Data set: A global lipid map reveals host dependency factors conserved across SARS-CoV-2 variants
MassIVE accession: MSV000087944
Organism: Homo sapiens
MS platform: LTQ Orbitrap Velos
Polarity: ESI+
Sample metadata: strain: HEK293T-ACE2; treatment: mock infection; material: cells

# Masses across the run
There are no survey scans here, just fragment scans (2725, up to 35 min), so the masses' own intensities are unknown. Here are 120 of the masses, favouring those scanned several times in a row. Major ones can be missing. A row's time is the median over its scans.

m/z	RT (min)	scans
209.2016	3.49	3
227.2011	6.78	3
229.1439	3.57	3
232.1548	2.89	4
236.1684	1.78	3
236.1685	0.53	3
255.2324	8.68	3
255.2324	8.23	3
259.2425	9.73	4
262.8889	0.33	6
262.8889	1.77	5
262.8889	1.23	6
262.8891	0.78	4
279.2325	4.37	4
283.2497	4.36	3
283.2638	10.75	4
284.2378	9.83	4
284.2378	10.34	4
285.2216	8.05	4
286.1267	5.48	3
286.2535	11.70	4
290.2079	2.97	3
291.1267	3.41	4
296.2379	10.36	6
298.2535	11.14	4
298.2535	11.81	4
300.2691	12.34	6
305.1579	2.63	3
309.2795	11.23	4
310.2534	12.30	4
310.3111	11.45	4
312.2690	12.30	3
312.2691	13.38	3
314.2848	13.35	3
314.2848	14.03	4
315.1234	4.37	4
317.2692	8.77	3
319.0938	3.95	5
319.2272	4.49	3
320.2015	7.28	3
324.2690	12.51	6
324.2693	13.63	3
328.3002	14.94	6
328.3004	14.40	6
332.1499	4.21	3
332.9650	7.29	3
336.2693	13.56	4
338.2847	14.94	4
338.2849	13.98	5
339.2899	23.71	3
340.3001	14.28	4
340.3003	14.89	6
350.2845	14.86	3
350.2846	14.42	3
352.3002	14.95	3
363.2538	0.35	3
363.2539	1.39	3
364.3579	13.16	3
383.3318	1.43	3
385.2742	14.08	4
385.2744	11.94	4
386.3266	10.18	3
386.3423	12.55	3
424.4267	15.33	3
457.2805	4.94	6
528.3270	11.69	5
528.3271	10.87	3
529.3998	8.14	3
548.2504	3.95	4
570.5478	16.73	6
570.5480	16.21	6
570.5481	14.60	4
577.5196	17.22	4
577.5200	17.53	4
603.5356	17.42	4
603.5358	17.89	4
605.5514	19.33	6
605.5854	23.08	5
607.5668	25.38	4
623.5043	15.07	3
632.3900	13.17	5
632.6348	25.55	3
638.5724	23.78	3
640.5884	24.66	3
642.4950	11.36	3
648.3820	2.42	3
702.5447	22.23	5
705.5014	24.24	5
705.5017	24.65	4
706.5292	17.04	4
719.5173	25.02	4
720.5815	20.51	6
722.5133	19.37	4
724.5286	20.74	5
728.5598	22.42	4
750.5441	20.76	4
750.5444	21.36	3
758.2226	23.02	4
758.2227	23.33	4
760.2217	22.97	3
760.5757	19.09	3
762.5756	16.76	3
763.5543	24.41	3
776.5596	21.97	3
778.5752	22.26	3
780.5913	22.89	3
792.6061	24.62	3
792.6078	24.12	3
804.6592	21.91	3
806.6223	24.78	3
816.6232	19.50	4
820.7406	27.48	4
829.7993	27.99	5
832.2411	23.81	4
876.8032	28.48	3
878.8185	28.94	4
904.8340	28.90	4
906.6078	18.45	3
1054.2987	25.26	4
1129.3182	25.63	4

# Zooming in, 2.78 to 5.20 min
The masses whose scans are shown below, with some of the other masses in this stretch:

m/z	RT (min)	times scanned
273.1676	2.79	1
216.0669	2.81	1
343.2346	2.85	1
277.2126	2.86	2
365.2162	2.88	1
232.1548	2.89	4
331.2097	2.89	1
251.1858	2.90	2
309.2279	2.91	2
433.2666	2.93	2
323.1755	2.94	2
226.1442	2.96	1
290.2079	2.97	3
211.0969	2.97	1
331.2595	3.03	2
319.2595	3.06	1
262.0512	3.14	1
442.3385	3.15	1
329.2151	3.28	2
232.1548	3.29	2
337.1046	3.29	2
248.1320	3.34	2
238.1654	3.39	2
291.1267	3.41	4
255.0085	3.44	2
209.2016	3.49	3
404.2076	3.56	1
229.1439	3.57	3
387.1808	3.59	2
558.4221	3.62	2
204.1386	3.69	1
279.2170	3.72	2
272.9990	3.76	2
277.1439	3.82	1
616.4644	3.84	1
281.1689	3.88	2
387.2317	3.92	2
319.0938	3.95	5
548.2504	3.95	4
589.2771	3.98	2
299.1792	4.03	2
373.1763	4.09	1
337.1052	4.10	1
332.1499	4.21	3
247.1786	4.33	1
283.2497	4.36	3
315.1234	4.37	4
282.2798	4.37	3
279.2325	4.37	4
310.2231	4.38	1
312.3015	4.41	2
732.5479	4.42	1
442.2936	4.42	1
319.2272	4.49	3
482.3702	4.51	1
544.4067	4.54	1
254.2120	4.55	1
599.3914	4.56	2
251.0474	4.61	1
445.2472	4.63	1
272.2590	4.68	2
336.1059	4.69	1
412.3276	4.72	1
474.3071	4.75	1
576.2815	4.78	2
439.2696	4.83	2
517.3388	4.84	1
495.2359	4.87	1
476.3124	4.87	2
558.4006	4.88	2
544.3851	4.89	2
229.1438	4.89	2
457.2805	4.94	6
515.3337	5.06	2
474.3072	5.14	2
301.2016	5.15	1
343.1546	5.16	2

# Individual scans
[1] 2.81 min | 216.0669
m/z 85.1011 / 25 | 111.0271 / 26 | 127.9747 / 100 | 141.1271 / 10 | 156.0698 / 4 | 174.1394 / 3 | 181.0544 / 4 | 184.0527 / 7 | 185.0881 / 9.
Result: The ion is C7H15NNaO3S+. A better scan would help confirm this. Much of the strong signal is not assigned to this ion.

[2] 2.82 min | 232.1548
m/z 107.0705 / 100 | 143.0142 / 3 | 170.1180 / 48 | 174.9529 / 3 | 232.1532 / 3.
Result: Ion formula probably C11H22NO4+.
Peak formulas, by exact mass: 107.0705 = C4H11O3+ | 170.1180 = C9H16NO2+ loss of C2H6O2 | 232.1532 = precursor

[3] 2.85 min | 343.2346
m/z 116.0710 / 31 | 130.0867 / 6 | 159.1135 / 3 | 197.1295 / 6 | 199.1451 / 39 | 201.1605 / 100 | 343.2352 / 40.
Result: Tentative formulas, best first: C16H31N4O4+, score 0.76. If right, neutral C16H30N4O4, [M+H]+. Under C16H31N4O4+: fragment formulas: 201.1605 C10H21N2O2+, 199.1451 C10H19N2O2+, 197.1295 C10H17N2O2+, 130.0867 C6H12NO2+, 116.0710 C5H10NO2+.

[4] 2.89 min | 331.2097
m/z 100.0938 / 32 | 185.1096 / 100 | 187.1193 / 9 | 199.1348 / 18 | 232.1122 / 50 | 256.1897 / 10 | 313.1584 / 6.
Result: The ion is C15H32NaO6+. Another ion of the same compound would help confirm this. Much of the strong signal is not assigned to this ion.

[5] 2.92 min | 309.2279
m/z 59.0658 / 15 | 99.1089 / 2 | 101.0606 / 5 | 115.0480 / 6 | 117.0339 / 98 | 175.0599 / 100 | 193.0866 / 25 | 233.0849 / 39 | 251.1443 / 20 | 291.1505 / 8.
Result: The ion is C15H33O6+. A better scan would help confirm this. Much of the strong signal is not assigned to this ion.

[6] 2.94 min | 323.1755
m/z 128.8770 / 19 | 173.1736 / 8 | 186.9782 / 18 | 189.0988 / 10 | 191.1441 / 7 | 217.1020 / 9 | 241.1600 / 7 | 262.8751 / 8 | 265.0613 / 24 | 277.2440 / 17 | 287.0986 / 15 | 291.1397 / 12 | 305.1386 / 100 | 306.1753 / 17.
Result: Ion formula probably C20H23N2O2+. A better scan would help confirm this.

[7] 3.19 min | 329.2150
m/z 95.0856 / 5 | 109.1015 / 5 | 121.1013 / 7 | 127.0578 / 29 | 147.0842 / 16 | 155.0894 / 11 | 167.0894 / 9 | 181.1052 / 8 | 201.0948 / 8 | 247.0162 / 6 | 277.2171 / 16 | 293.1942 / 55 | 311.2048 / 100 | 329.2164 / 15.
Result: Ion formula probably C18H33O3S+.
Peak formulas, by exact mass: 95.0856 = C7H11+ | 109.1015 = C8H13+ | 121.1013 = C9H13+ | 127.0578 = C7H11S+ | 147.0842 = C7H15OS+ | 155.0894 = C9H15S+ | 167.0894 = C10H15S+ | 181.1052 = C11H17S+ | 201.0948 = C10H17O2S+ | 277.2171 = C18H29O2+ | 293.1942 = C18H29OS+ loss of 2 H2O | 311.2048 = C18H31O2S+ loss of H2O | 329.2164 = precursor

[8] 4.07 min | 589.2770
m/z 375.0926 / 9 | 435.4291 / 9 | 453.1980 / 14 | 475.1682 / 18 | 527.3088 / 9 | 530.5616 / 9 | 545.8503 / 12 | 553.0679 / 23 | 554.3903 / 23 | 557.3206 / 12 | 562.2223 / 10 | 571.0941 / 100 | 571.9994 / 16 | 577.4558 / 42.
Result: The ion is C30H41N2O10+. Another ion of the same compound would help confirm this. Much of the strong signal is not assigned to this ion.

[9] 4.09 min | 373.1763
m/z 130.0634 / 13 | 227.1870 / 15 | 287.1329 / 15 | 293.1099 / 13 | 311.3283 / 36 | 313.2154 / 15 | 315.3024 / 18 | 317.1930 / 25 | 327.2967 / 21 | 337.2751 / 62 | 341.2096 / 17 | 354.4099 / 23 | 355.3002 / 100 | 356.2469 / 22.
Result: Ion formula probably C20H25N2O5+. A better scan would help confirm this. Much of the strong signal is not assigned to this ion.

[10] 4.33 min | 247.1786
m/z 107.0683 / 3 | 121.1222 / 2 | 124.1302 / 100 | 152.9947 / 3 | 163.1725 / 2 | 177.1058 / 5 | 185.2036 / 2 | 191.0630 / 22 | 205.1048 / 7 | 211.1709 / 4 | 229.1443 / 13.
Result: Ion formula probably C13H24N2NaO+. Another ion of the same compound would help confirm this. Much of the strong signal is not assigned to this ion.

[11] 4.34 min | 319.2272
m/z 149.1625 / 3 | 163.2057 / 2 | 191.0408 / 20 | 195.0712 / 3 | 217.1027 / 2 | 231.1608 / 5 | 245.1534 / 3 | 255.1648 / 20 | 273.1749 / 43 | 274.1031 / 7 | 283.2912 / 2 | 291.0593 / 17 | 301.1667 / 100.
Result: Ion formula probably C20H31O3+. A better scan would help confirm this. Much of the strong signal is not assigned to this ion.

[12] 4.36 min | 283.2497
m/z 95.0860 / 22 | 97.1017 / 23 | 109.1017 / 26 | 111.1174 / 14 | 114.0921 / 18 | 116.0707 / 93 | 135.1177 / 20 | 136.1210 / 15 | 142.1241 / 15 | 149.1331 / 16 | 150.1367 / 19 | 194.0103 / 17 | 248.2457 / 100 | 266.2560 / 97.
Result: Small ions: 114.0921 C6H12NO+.

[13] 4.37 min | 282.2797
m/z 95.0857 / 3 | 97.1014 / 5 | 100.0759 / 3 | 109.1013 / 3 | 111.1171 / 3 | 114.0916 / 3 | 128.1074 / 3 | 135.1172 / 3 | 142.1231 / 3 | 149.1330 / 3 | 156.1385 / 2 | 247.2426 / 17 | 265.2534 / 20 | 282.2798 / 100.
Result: A weak lead: FA 18:1 amide, C18H35NO, [M+H]+.
Peak formulas, by exact mass: 95.0857 = C7H11+ | 97.1014 = C7H13+ | 100.0759 = C5H10NO+ | 109.1013 = C8H13+ | 111.1171 = C8H15+ | 114.0916 = C6H12NO+ | 128.1074 = C7H14NO+ | 135.1172 = C10H15+ | 142.1231 = C8H16NO+ | 149.1330 = C11H17+ | 156.1385 = C9H18NO+ | 247.2426 = C18H31+ loss of H2O + NH3 | 265.2534 = C18H33O+ loss of NH3 | 282.2798 = precursor

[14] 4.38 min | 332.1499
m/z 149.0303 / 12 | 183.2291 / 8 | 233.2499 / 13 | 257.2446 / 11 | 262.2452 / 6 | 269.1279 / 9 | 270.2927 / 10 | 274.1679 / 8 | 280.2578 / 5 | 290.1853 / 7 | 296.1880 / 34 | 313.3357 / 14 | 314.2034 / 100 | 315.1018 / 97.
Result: Ion formula probably C18H22NO5+. Much of the strong signal is not assigned to this ion.

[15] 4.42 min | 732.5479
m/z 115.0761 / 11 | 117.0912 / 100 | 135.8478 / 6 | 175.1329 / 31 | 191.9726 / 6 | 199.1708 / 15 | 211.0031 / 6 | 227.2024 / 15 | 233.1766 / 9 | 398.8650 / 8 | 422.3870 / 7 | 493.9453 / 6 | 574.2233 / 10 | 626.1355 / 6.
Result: [M+NH4]+ of C36H74O13; a weak lead is PPG (12), CC(O)COC(C)COC(C)COC(C)COC(C)COC(C)COC(C)COC(C)COC(C)COC(C)COC(C)COC(C)CO or something close to it. A better scan would help confirm this.
Peak formulas, by exact mass: 115.0761 = C6H11O2+ | 117.0912 = C6H13O2+ | 175.1329 = C9H19O3+
Possible structures for C36H74O13 [M+NH4]+ (probability): PPG (12), CC(O)COC(C)COC(C)COC(C)COC(C)COC(C)COC(C)COC(C)COC(C)COC(C)COC(C)COC(C)CO, p=0.32 | none of these, p=0.68

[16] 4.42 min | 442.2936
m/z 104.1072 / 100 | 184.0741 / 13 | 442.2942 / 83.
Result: Small ions: 104.1072 C5H14NO+. Commonly read as 104.1072 (choline), though other structures fit. Tentative formulas, best first: C20H45NO7P+, score 0.43.

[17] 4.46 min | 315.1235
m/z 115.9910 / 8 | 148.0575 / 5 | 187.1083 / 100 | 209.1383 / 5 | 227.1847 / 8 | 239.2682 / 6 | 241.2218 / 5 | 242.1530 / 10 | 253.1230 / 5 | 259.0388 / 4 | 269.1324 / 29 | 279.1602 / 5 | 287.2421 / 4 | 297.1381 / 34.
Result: Ion formula probably C18H19O5+. A better scan would help confirm this. Much of the strong signal is not assigned to this ion.

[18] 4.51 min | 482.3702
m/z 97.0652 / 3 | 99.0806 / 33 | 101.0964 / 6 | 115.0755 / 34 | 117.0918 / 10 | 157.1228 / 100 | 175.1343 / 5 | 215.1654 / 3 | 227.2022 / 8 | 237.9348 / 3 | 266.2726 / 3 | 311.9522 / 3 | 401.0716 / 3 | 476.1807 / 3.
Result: Ion C24H52NO8+, likely [M+NH4]+ of C24H48O8; structure open. Class: Organooxygen compounds.
Peak formulas, by exact mass: 99.0806 = C6H11O+ | 101.0964 = C6H13O+ | 115.0755 = C6H11O2+ | 117.0918 = C6H13O2+ | 157.1228 = C9H17O2+
Possible structures for C24H48O8 [M+NH4]+ (probability): C=CCOCC(C)OCC(C)OCC(C)OCC(C)OCC(C)OCC(C)OCC(C)O (in silico), p=0.18 | C=CCOC(C)COC(C)COC(C)COC(C)COC(C)COC(C)COC(C)CO (in silico), p=0.03 | none of these, p=0.79

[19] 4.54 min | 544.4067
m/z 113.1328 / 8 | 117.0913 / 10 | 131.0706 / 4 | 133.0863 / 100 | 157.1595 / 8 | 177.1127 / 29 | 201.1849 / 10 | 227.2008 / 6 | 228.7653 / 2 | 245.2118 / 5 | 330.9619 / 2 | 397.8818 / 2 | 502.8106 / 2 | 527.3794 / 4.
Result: Tentatively CCCCCCCCOCCOCCOCCOCCOCCOCCOCCOCCOCCO (C26H54O10, [M+NH4]+). Class: Organooxygen compounds.
Peak formulas, by exact mass: 113.1328 = C8H17+ | 117.0913 = C6H13O2+ | 133.0863 = C6H13O3+ | 157.1595 = C10H21O+ | 177.1127 = C8H17O4+ | 201.1849 = C12H25O2+ | 227.2008 = C14H27O2+ | 245.2118 = C14H29O3+
Possible structures for C26H54O10 [M+NH4]+ (probability): CCCCCCCCOCCOCCOCCOCCOCCOCCOCCOCCOCCO, p=0.54 | CCCCC(CC)COCCOCCOCCOCCOCCOCCOCCOCCOCCO, p=0.06 | none of these, p=0.40

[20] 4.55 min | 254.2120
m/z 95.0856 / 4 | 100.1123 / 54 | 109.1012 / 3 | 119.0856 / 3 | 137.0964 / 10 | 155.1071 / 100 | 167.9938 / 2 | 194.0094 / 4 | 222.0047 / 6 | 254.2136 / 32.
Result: The ion is C15H28NO2+.
Peak formulas, by exact mass: 100.1123 = C6H14N+ | 137.0964 = C9H13O+ | 155.1071 = C9H15O2+ loss of C6H13N | 254.2136 = precursor

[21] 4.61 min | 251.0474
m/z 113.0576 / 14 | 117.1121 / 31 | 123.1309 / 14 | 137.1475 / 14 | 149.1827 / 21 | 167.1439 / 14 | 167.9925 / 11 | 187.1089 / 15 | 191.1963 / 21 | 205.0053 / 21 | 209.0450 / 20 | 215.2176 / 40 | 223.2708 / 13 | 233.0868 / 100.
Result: Precursor loses C2H6O to 205.0053.

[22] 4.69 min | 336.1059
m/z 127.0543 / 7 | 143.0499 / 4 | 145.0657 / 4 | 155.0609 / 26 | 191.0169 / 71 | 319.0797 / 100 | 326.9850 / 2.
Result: Ion C20H18NO2S+, likely [M+NH4]+ of C20H14O2S; structure open. Class: Naphthalenes.
Peak formulas, by exact mass: 127.0543 = C10H7+ | 143.0499 = C10H7O+ | 145.0657 = C10H9O+ | 191.0169 = C10H7O2S+ | 319.0797 = C20H15O2S+ loss of NH3
Possible structures for C20H14O2S [M+NH4]+ (probability): 2-naphthalen-2-ylsulfonylnaphthalene, O=S(=O)(c1ccc2ccccc2c1)c1ccc2ccccc2c1, p=0.32 | 1-naphthalen-1-ylsulfonylnaphthalene, O=S(=O)(c1cccc2ccccc12)c1cccc2ccccc12, p=0.05 | 2-naphthalen-1-ylsulfonylnaphthalene, O=S(=O)(c1ccc2ccccc2c1)c1cccc2ccccc12, p=0.05 | none of these, p=0.58

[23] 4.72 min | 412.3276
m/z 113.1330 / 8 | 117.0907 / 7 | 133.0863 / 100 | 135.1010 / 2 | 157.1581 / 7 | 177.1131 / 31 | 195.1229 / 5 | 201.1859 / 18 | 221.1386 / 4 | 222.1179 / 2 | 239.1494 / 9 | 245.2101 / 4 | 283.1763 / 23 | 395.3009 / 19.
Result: Tentatively CCCCCCCCOCCOCCOCCOCCOCCOCCO (C20H42O7, [M+NH4]+). Class: Organooxygen compounds.
Peak formulas, by exact mass: 113.1330 = C8H17+ | 117.0907 = C6H13O2+ | 133.0863 = C6H13O3+ | 157.1581 = C10H21O+ | 177.1131 = C8H17O4+ | 195.1229 = C8H19O5+ | 201.1859 = C12H25O2+ | 239.1494 = C10H23O6+ | 283.1763 = C12H27O7+ | 395.3009 = C20H43O7+ loss of NH3
Possible structures for C20H42O7 [M+NH4]+ (probability): CCCCCCCCOCCOCCOCCOCCOCCOCCO, p=0.54 | none of these, p=0.46

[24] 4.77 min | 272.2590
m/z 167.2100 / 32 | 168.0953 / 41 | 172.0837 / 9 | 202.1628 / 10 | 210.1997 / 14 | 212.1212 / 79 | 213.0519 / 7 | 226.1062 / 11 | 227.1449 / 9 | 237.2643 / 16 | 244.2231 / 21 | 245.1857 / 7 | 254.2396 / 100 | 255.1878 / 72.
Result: Ion formula probably C16H34NO2+. Much of the strong signal is not assigned to this ion.

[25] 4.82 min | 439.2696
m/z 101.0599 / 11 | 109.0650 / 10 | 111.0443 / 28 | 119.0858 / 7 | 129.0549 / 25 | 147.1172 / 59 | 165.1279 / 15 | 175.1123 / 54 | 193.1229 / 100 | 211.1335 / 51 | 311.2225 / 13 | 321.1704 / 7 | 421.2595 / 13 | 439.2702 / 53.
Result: The ion is C24H39O7+.
Peak formulas, by exact mass: 101.0599 = C5H9O2+ | 109.0650 = C7H9O+ | 111.0443 = C6H7O2+ | 119.0858 = C9H11+ | 129.0549 = C6H9O3+ | 147.1172 = C11H15+ | 165.1279 = C11H17O+ | 175.1123 = C12H15O+ | 193.1229 = C12H17O2+ | 211.1335 = C12H19O3+ | 311.2225 = C18H31O4+ | 321.1704 = C18H25O5+ | 421.2595 = C24H37O6+ loss of H2O | 439.2702 = precursor

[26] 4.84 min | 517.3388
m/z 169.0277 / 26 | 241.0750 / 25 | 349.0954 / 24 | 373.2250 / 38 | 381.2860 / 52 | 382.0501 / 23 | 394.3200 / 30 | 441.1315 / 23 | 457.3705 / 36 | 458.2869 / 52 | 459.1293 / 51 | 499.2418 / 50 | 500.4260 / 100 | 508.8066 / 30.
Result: Ion formula probably C28H45N4O5+. A better scan would help confirm this. Much of the strong signal is not assigned to this ion.

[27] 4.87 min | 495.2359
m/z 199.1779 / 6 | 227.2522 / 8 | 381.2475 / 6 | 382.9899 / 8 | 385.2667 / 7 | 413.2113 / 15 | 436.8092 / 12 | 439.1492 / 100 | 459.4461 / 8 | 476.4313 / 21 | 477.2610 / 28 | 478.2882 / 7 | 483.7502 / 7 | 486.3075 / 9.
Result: Ion formula probably C24H40KO8+. Another ion of the same compound would help confirm this.

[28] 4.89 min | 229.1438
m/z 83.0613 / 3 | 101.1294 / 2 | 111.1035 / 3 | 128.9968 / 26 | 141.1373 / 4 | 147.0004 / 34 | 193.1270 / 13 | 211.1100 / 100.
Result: The ion is C12H21O4+. A better scan would help confirm this. Much of the strong signal is not assigned to this ion.

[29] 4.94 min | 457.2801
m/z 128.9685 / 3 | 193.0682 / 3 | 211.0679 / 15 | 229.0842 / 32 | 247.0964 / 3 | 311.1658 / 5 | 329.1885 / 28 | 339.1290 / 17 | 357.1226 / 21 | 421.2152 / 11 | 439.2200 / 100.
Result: Ion formula probably C24H41O8+. A better scan would help confirm this. Much of the strong signal is not assigned to this ion.

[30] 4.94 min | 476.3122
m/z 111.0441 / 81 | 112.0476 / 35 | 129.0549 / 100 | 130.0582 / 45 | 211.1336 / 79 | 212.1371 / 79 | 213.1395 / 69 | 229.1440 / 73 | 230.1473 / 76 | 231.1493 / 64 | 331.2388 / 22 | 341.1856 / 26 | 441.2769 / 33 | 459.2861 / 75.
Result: Ion formula probably C24H44NO8+. The selected precursor is its M+2 isotope peak.

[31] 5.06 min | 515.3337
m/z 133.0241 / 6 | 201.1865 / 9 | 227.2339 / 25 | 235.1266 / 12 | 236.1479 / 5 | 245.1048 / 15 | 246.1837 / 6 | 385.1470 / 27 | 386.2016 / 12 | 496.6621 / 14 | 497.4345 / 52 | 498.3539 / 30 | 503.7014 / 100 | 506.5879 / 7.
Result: The ion is C26H47N2O8+. Another ion of the same compound would help confirm this. Much of the strong signal is not assigned to this ion.

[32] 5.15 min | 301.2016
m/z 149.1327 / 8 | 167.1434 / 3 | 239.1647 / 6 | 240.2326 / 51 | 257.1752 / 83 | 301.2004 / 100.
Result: Tentatively 1,4,7-trioxacyclononadecane-8,19-dione, O=C1CCCCCCCCCCC(=O)OCCOCCO1 (C16H28O5, [M+H]+).
Peak formulas, by exact mass: 149.1327 = C11H17+ | 239.1647 = C14H23O3+ loss of C2H6O2 | 257.1752 = C14H25O4+ loss of C2H4O | 301.2004 = precursor
Possible structures for C16H28O5 [M+H]+ (probability): 1,4,7-trioxacyclononadecane-8,19-dione, O=C1CCCCCCCCCCC(=O)OCCOCCO1, p=0.68 | none of these, p=0.32

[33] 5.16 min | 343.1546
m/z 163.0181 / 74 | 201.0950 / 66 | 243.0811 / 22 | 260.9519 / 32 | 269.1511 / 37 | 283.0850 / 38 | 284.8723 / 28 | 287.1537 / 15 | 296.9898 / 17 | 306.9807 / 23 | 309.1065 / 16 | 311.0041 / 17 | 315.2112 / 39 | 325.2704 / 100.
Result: Ion formula probably C20H23O5+. Much of the strong signal is not assigned to this ion.

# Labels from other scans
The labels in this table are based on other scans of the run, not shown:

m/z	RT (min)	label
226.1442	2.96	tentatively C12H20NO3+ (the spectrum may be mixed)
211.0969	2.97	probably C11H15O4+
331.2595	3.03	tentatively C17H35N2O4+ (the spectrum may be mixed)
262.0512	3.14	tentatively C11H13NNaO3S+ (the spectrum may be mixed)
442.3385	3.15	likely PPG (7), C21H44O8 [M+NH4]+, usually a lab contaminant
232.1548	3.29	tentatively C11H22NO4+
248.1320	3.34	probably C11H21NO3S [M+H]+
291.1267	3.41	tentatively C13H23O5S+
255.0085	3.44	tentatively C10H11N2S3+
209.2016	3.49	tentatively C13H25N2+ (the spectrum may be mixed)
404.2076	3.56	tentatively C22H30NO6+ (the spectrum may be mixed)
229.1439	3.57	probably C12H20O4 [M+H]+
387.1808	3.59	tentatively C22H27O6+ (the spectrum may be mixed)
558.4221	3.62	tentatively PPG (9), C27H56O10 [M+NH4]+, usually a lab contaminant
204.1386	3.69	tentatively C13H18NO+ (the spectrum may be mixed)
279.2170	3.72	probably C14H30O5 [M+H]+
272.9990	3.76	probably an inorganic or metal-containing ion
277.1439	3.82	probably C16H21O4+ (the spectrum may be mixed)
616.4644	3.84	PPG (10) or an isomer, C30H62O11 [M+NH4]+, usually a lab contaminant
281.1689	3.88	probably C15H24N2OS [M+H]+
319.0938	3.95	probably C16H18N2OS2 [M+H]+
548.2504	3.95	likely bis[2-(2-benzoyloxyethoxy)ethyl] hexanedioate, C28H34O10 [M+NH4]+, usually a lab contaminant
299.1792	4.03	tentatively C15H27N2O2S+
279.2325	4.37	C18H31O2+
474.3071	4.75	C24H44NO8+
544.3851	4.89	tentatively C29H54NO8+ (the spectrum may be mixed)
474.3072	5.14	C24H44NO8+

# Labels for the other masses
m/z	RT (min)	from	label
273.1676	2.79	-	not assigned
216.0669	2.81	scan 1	probably C7H15NNaO3S+ (the spectrum may be mixed)
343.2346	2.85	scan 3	not assigned
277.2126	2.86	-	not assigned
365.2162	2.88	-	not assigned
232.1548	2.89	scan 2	tentatively C11H22NO4+
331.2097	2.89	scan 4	probably C15H32NaO6+ (the spectrum may be mixed)
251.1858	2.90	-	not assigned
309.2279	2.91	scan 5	probably C15H33O6+ (the spectrum may be mixed)
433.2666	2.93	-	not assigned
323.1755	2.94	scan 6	tentatively C20H23N2O2+
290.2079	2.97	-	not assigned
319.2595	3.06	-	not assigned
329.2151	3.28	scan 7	tentatively C18H33O3S+
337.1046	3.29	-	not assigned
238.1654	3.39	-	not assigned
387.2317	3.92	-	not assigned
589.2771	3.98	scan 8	probably C30H41N2O10+ (the spectrum may be mixed)
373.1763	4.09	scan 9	tentatively C20H25N2O5+ (the spectrum may be mixed)
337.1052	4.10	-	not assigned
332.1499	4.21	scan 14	tentatively C18H22NO5+ (the spectrum may be mixed)
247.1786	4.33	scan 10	tentatively C13H24N2NaO+ (the spectrum may be mixed)
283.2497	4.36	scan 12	not assigned
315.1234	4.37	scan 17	tentatively C18H19O5+ (the spectrum may be mixed)
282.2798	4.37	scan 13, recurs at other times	tentatively FA 18:1 amide, C18H35NO [M+H]+, usually a lab contaminant (perhaps background, or a peak's tail)
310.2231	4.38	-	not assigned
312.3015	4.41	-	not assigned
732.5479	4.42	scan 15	tentatively PPG (12) or an isomer, C36H74O13 [M+NH4]+, usually a lab contaminant
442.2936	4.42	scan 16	not assigned
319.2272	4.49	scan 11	tentatively C20H31O3+ (the spectrum may be mixed)
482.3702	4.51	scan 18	probably C24H48O8 [M+NH4]+
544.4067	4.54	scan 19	tentatively CCCCCCCCOCCOCCOCCOCCOCCOCCOCCOCCOCCO, C26H54O10 [M+NH4]+, usually a lab contaminant
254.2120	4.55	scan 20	C15H28NO2+
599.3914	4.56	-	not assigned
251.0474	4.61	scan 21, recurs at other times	not assigned (perhaps background, or a peak's tail)
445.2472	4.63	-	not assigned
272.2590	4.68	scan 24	tentatively C16H34NO2+ (the spectrum may be mixed)
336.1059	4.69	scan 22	probably C20H14O2S [M+NH4]+
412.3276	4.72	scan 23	tentatively CCCCCCCCOCCOCCOCCOCCOCCOCCO, C20H42O7 [M+NH4]+, usually a lab contaminant
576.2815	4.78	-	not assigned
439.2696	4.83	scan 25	C24H39O7+
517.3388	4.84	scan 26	tentatively C28H45N4O5+ (the spectrum may be mixed)
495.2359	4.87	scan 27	tentatively C24H40KO8+
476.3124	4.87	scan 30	perhaps an isotope peak of C24H44NO8+
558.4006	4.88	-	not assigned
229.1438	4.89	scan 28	probably C12H21O4+ (the spectrum may be mixed)
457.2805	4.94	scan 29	tentatively C24H41O8+ (the spectrum may be mixed)
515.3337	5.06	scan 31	probably C26H47N2O8+ (the spectrum may be mixed)
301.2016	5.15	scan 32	tentatively 1,4,7-trioxacyclononadecane-8,19-dione, C16H28O5 [M+H]+
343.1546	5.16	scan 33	tentatively C20H23O5+ (the spectrum may be mixed)